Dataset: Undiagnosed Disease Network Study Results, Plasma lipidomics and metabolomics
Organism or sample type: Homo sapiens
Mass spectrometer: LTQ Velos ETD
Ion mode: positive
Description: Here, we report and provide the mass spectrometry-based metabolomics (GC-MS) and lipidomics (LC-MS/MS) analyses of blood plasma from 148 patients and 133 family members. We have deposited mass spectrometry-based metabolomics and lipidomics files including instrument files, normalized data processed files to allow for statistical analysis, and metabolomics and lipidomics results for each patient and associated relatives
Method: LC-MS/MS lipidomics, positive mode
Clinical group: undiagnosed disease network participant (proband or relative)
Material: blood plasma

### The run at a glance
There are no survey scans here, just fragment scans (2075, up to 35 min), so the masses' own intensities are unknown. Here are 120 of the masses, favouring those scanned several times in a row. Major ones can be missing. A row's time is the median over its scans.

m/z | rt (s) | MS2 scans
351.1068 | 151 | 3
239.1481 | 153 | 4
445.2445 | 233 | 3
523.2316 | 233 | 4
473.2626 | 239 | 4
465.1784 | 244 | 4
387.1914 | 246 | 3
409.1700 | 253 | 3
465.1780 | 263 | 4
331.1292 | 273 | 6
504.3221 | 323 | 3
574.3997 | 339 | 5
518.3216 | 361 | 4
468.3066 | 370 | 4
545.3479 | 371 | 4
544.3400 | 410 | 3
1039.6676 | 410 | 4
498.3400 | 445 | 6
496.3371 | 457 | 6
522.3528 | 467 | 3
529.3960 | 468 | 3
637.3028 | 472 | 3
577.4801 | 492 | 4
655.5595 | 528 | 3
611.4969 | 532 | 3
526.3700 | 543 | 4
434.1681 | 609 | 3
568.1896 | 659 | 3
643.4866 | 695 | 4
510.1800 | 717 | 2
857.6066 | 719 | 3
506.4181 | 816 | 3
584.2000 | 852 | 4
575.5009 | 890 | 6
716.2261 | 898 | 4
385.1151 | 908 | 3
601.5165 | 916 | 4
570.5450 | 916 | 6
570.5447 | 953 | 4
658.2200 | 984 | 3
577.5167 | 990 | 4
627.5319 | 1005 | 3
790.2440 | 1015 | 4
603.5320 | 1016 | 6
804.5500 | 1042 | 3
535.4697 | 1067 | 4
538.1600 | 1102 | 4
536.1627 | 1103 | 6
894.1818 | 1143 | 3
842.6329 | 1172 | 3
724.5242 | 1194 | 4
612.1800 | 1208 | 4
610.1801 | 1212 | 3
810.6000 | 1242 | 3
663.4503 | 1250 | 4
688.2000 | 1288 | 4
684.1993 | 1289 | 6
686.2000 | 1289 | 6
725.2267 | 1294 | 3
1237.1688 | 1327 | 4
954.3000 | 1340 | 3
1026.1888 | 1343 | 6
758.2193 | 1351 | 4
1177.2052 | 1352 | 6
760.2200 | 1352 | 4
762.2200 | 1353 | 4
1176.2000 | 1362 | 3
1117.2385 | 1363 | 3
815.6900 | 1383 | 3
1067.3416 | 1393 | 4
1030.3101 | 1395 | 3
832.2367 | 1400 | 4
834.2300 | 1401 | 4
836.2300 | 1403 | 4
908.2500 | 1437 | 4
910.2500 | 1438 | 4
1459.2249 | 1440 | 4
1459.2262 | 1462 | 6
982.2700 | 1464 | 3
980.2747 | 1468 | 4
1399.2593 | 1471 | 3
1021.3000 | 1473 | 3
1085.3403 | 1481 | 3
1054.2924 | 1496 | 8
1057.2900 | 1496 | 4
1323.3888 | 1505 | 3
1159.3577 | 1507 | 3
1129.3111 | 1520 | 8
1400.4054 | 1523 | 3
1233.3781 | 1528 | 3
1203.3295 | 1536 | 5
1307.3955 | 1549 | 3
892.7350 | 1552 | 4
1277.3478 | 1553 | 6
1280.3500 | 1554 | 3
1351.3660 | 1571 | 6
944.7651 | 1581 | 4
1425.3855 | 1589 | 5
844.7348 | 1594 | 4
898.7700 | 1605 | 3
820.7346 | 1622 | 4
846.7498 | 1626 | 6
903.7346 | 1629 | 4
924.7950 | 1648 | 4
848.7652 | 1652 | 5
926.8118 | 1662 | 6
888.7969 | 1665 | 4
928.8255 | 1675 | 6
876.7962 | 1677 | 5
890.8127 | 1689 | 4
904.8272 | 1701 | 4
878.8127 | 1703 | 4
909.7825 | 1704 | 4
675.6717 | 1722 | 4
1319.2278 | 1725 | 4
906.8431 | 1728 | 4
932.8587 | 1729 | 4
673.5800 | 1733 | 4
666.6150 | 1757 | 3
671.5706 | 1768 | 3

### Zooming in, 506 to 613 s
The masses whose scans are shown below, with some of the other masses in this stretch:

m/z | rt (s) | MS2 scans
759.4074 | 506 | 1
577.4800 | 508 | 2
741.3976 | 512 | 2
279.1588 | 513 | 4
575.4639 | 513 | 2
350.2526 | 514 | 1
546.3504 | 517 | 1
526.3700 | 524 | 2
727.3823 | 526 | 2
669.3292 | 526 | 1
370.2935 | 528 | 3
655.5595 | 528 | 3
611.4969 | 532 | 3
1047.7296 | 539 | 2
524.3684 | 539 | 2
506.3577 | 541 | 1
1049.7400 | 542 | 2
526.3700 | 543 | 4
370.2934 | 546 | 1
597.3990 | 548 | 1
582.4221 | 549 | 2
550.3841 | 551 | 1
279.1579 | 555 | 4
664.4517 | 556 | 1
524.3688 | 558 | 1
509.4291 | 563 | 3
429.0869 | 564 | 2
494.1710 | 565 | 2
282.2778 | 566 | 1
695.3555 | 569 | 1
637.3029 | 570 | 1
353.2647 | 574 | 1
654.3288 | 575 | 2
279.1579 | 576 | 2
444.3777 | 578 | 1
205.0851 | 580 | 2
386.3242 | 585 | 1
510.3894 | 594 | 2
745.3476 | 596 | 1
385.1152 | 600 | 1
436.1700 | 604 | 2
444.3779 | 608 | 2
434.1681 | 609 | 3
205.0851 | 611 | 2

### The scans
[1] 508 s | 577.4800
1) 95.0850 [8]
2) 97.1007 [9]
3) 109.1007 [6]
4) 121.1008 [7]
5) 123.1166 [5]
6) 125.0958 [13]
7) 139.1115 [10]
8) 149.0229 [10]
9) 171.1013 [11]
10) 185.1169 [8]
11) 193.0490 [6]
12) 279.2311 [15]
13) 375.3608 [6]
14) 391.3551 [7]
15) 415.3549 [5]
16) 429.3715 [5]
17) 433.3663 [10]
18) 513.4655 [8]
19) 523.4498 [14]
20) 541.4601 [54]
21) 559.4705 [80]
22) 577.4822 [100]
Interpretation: C36H65O5+; most likely C36H64O5 as [M+H]+. No structure assigned. Confidence 0.82.
Peak formulas, by exact mass: 95.0850: C7H11+; 97.1007: C7H13+; 109.1007: C8H13+; 121.1008: C9H13+; 123.1166: C9H15+; 125.0958: C8H13O+; 139.1115: C9H15O+; 149.0229: C8H5O3+; 171.1013: C9H15O3+; 185.1169: C10H17O3+; 193.0490: C10H9O4+; 279.2311: C18H31O2+; 375.3608: C26H47O+; 391.3551: C26H47O2+; 415.3549: C28H47O2+; 429.3715: C29H49O2+; 433.3663: C28H49O3+; 513.4655: C35H61O2+ (CH2O2 + H2O lost); 523.4498: C36H59O2+ (3 H2O lost); 541.4601: C36H61O3+ (2 H2O lost); 559.4705: C36H63O4+ (H2O lost); 577.4822: C36H65O5+ precursor

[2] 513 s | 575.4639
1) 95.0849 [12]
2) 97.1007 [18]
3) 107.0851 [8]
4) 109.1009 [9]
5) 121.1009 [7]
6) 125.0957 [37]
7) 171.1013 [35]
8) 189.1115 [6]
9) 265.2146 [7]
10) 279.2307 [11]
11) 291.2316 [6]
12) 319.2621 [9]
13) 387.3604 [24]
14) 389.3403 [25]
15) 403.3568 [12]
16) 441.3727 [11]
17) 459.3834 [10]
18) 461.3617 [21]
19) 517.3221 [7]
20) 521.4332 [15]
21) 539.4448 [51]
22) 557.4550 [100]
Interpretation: The ion is C36H63O5+. Confidence 0.96.
Peak formulas, by exact mass: 95.0849: C7H11+; 97.1007: C7H13+; 107.0851: C8H11+; 109.1009: C8H13+; 121.1009: C9H13+; 125.0957: C8H13O+; 171.1013: C9H15O3+; 189.1115: C9H17O4+; 265.2146: C17H29O2+; 279.2307: C18H31O2+; 291.2316: C19H31O2+; 319.2621: C21H35O2+; 387.3604: C27H47O+; 389.3403: C26H45O2+; 403.3568: C27H47O2+; 441.3727: C30H49O2+; 459.3834: C30H51O3+; 461.3617: C29H49O4+; 521.4332: C36H57O2+ (3 H2O lost); 539.4448: C36H59O3+ (2 H2O lost); 557.4550: C36H61O4+ (H2O lost)

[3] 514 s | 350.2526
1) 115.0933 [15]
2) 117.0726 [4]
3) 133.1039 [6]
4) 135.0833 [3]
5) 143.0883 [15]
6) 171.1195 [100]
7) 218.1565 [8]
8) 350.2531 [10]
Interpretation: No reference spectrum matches. Formula candidates: C18H40NOS2+, score 0.19.

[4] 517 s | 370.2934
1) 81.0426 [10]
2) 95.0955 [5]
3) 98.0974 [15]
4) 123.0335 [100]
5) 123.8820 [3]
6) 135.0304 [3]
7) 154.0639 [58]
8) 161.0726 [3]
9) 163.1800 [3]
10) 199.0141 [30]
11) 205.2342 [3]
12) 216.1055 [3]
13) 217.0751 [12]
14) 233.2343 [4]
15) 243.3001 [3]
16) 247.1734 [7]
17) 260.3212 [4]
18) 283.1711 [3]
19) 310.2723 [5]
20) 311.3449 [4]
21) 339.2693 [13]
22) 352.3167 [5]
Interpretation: Tentative composition C21H40NO4+.

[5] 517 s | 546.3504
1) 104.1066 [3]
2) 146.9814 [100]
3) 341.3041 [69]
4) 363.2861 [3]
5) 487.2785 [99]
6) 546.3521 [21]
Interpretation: [M+Na]+ of C26H54NO7P. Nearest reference: LPC 18:0; the fit is partial. Compound class: lysophosphatidylcholine.
Peak formulas, by exact mass: 104.1066: C5H14NO+; 146.9814: C2H5NaO4P+; 341.3041: C21H41O3+; 487.2785: C23H45NaO7P+ (C3H9N lost); 546.3521: C26H54NNaO7P+ precursor

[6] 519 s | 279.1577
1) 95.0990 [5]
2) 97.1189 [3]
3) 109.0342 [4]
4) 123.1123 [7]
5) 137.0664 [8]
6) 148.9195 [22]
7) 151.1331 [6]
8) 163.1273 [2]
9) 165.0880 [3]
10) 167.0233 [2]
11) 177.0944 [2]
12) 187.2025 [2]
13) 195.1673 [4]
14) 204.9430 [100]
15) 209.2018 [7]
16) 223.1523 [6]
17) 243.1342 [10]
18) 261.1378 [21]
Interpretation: The ion is C16H23O4+. A better scan would help confirm this. Some main peaks are unassigned, so the spectrum may be mixed.

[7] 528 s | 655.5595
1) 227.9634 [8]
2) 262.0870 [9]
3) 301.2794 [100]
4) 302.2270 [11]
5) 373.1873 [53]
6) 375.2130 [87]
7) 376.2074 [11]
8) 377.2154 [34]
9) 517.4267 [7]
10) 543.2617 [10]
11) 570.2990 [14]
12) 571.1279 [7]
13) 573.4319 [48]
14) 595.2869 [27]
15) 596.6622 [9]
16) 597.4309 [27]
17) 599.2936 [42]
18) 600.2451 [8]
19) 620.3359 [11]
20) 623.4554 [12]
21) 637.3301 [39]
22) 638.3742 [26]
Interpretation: Tentative composition C38H75N2O6+. A better scan would help confirm this.

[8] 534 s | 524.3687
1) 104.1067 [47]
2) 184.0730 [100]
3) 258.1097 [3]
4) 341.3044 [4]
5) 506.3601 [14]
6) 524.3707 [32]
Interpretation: [M+H]+ of LPC 18:0, C26H54NO7P (rule-based lipid annotation).
Peak formulas, by exact mass: 104.1067: C5H14NO+; 184.0730: C5H15NO4P+; 506.3601: C26H53NO6P+ (H2O lost); 524.3707: C26H55NO7P+ precursor

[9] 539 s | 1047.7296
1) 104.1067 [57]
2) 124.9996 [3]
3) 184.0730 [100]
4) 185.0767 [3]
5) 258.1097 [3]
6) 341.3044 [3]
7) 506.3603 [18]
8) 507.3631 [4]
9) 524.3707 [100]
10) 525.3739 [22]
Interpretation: Comes out with scan 8, and together they fit one molecule, C26H54NO7P, as [M+H]+ there and [2M+H]+ here. So this ion is probably C52H109N2O14P2+.
Peak formulas, by exact mass: 104.1067: C5H14NO+; 184.0730: C5H15NO4P+

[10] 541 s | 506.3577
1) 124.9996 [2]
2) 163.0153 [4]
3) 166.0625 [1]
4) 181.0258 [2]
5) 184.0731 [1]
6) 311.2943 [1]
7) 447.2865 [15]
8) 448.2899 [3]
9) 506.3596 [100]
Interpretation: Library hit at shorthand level: LPC O-18:2 | C26H52NO6P | [M+H]+. Double-bond position and branching are not determined. Belongs to ether lysophosphatidylcholine.
Peak formulas, by exact mass: 124.9996: C2H6O4P+; 163.0153: C5H8O4P+; 181.0258: C5H10O5P+; 184.0731: C5H15NO4P+; 447.2865: C23H44O6P+ (C3H9N lost); 506.3596: C26H53NO6P+ precursor

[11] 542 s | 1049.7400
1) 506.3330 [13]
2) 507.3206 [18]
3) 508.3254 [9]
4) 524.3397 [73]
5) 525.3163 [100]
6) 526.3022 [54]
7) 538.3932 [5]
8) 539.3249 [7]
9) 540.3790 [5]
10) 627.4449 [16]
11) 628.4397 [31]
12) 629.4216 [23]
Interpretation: Tentative composition C52H109N2O14P2+. What was isolated is the M+2 isotope of that ion.

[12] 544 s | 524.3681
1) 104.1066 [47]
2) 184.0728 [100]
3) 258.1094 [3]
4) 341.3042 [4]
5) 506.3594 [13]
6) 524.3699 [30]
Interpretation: Lipid: LPC 18:0 (C26H54NO7P, [M+H]+).
Peak formulas, by exact mass: 104.1066: C5H14NO+; 184.0728: C5H15NO4P+; 506.3594: C26H53NO6P+ (H2O lost); 524.3699: C26H55NO7P+ precursor

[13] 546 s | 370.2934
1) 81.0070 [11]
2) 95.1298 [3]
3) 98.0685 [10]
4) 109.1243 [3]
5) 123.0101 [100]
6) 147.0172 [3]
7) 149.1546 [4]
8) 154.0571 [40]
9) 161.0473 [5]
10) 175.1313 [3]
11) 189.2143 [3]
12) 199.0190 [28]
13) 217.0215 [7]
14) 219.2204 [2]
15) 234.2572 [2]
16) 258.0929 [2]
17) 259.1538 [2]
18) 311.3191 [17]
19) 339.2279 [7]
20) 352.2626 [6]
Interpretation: Tentative composition C21H40NO4+. A better scan would help confirm this.

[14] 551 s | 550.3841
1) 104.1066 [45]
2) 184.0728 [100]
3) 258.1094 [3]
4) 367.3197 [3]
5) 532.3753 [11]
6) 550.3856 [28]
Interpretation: lysophosphatidylcholine; LPC 20:1; C28H56NO7P; [M+H]+.
Peak formulas, by exact mass: 104.1066: C5H14NO+; 184.0728: C5H15NO4P+; 532.3753: C28H55NO6P+ (H2O lost); 550.3856: C28H57NO7P+ precursor

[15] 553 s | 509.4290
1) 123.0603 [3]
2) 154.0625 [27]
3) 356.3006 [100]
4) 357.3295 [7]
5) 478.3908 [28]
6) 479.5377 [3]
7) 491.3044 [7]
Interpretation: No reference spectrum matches. Formula candidates: C30H57N2O4+, score 0.12.

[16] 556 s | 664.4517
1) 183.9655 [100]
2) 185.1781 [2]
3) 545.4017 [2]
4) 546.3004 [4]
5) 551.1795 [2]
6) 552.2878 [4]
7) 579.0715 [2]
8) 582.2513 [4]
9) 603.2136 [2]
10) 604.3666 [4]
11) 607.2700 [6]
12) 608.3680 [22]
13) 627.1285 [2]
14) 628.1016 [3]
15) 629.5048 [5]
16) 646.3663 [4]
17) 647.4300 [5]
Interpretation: Tentative composition C34H67NO9P+. A better scan would help confirm this.

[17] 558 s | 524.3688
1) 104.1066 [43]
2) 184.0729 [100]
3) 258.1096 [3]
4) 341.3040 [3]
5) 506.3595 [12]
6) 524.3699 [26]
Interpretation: Lipid: LPC 18:0 (C26H54NO7P, [M+H]+).
Peak formulas, by exact mass: 104.1066: C5H14NO+; 184.0729: C5H15NO4P+; 506.3595: C26H53NO6P+ (H2O lost); 524.3699: C26H55NO7P+ precursor

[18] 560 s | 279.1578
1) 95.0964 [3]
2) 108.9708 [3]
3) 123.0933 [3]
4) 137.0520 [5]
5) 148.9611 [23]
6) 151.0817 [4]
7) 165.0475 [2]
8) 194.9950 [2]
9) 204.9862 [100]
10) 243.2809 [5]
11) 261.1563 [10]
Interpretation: The ion is C16H23O4+. A better scan would help confirm this. Some main peaks are unassigned, so the spectrum may be mixed.

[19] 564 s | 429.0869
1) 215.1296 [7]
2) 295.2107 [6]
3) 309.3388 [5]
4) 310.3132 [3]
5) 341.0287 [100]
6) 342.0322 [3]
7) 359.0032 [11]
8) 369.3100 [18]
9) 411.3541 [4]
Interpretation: Reads as siloxane background ion. A better scan would help confirm this. Confidence 0.93.

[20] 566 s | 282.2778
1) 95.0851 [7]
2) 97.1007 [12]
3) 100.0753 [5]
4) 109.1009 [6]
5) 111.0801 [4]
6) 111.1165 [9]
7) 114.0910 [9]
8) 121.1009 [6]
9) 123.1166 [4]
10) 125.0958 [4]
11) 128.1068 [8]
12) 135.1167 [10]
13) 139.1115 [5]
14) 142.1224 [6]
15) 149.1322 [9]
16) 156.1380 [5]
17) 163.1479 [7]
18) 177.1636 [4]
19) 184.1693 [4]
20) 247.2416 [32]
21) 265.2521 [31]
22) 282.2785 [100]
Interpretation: A weak lead: FA 18:1 amide, C18H35NO, [M+H]+. Confidence 0.50.
Peak formulas, by exact mass: 95.0851: C7H11+; 97.1007: C7H13+; 100.0753: C5H10NO+; 109.1009: C8H13+; 111.0801: C7H11O+; 111.1165: C8H15+; 114.0910: C6H12NO+; 121.1009: C9H13+; 123.1166: C9H15+; 125.0958: C8H13O+; 128.1068: C7H14NO+; 135.1167: C10H15+; 139.1115: C9H15O+; 142.1224: C8H16NO+; 149.1322: C11H17+; 156.1380: C9H18NO+; 184.1693: C11H22NO+ (C7H14 lost); 247.2416: C18H31+ (H2O + NH3 lost); 265.2521: C18H33O+ (NH3 lost); 282.2785: C18H36NO+ precursor

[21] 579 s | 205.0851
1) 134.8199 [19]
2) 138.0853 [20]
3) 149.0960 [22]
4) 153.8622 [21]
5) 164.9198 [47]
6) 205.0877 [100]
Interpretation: Tentative composition C12H13O3+. A better scan would help confirm this.

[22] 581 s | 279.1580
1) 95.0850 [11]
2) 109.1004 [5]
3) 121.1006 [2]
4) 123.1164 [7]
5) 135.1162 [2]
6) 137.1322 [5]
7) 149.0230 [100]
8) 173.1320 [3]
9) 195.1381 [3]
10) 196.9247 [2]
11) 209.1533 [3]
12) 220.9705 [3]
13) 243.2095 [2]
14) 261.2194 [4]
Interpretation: C16H23O4+; most likely C16H22O4 as [M+H]+. No structure assigned. Confidence 0.98. Class: Benzene and substituted derivatives.
Peak formulas, by exact mass: 95.0850: C7H11+; 109.1004: C8H13+; 123.1164: C9H15+; 137.1322: C10H17+; 149.0230: C8H5O3+

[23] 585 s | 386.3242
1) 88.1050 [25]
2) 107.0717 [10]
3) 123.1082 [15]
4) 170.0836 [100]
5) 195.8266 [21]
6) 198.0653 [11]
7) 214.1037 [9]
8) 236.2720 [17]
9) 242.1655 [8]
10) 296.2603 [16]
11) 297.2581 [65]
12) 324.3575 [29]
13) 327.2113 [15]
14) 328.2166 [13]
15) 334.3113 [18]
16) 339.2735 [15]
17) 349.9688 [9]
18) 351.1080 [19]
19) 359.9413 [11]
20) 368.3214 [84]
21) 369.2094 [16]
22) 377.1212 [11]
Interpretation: Tentative composition C22H44NO4+.

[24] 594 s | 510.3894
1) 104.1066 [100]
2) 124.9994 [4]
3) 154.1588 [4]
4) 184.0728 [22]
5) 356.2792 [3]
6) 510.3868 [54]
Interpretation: Probably LPC O-18:0, C26H56NO6P, as [M+H]+. Confidence 0.75.
Peak formulas, by exact mass: 104.1066: C5H14NO+; 184.0728: C5H15NO4P+; 510.3868: C26H57NO6P+ precursor

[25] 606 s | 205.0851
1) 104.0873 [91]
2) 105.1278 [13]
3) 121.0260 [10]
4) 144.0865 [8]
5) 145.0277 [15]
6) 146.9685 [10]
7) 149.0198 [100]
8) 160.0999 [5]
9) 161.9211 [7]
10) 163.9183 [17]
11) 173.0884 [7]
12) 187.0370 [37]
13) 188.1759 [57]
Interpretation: Tentative composition C12H13O3+. A better scan would help confirm this. Some main peaks are unassigned, so the spectrum may be mixed.

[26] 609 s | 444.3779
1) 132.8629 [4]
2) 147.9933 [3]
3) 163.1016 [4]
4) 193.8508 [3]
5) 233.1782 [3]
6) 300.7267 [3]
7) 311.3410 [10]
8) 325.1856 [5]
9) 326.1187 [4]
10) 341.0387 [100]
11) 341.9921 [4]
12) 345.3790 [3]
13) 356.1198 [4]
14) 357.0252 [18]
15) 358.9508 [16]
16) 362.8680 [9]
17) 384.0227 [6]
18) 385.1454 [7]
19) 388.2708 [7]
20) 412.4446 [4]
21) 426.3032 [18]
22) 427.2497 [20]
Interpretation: Reads as siloxane background ion. A better scan would help confirm this. Confidence 0.93.

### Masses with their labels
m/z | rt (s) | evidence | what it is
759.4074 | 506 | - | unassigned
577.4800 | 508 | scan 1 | probably C36H64O5 [M+H]+
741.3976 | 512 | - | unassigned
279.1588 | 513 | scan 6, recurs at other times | probably C16H23O4+ (the spectrum may be mixed) (perhaps background, or a peak's tail)
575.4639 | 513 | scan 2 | C36H63O5+
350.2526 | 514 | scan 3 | unassigned
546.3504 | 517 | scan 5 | tentatively LPC 18:0 or an isomer, C26H54NO7P [M+Na]+
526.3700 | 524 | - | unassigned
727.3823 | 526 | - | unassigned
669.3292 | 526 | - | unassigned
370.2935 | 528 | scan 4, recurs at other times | tentatively C21H40NO4+ (perhaps background, or a peak's tail)
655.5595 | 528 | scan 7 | tentatively C38H75N2O6+
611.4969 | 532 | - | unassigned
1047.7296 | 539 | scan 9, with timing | probably [2M+H]+ of the molecule that gives 524.3684 (LPC 18:0)
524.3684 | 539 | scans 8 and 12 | LPC 18:0, C26H54NO7P [M+H]+
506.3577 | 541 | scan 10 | putatively LPC O-18:2, C26H52NO6P [M+H]+
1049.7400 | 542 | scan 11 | perhaps an isotope peak of C52H109N2O14P2+
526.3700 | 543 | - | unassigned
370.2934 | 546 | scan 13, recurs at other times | tentatively C21H40NO4+ (perhaps background, or a peak's tail)
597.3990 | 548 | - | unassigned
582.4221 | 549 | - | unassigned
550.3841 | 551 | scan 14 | LPC 20:1, C28H56NO7P [M+H]+
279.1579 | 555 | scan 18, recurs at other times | probably C16H23O4+ (the spectrum may be mixed) (perhaps background, or a peak's tail)
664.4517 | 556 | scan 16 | tentatively C34H67NO9P+
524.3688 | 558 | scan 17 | LPC 18:0, C26H54NO7P [M+H]+
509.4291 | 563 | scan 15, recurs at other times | unassigned (perhaps background, or a peak's tail)
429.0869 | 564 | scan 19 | probably a siloxane background ion
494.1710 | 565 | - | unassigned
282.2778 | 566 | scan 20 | tentatively FA 18:1 amide, C18H35NO [M+H]+, usually a lab contaminant
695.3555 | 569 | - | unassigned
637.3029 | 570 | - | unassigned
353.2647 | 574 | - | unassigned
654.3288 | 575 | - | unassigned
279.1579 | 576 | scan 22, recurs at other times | probably C16H22O4 [M+H]+ (perhaps background, or a peak's tail)
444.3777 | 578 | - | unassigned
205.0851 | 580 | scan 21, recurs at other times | tentatively C12H13O3+ (perhaps background, or a peak's tail)
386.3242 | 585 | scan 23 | tentatively C22H44NO4+
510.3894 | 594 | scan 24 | likely LPC O-18:0, C26H56NO6P [M+H]+
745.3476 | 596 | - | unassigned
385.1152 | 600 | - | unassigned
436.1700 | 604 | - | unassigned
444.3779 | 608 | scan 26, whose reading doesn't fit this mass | unassigned
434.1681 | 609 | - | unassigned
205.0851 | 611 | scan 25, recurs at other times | tentatively C12H13O3+ (the spectrum may be mixed) (perhaps background, or a peak's tail)

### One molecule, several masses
- At 539 s, 2 masses probably come from one molecule, LPC 18:0 (C26H54NO7P): 524.3684 [M+H]+ and 1047.7296 [2M+H]+.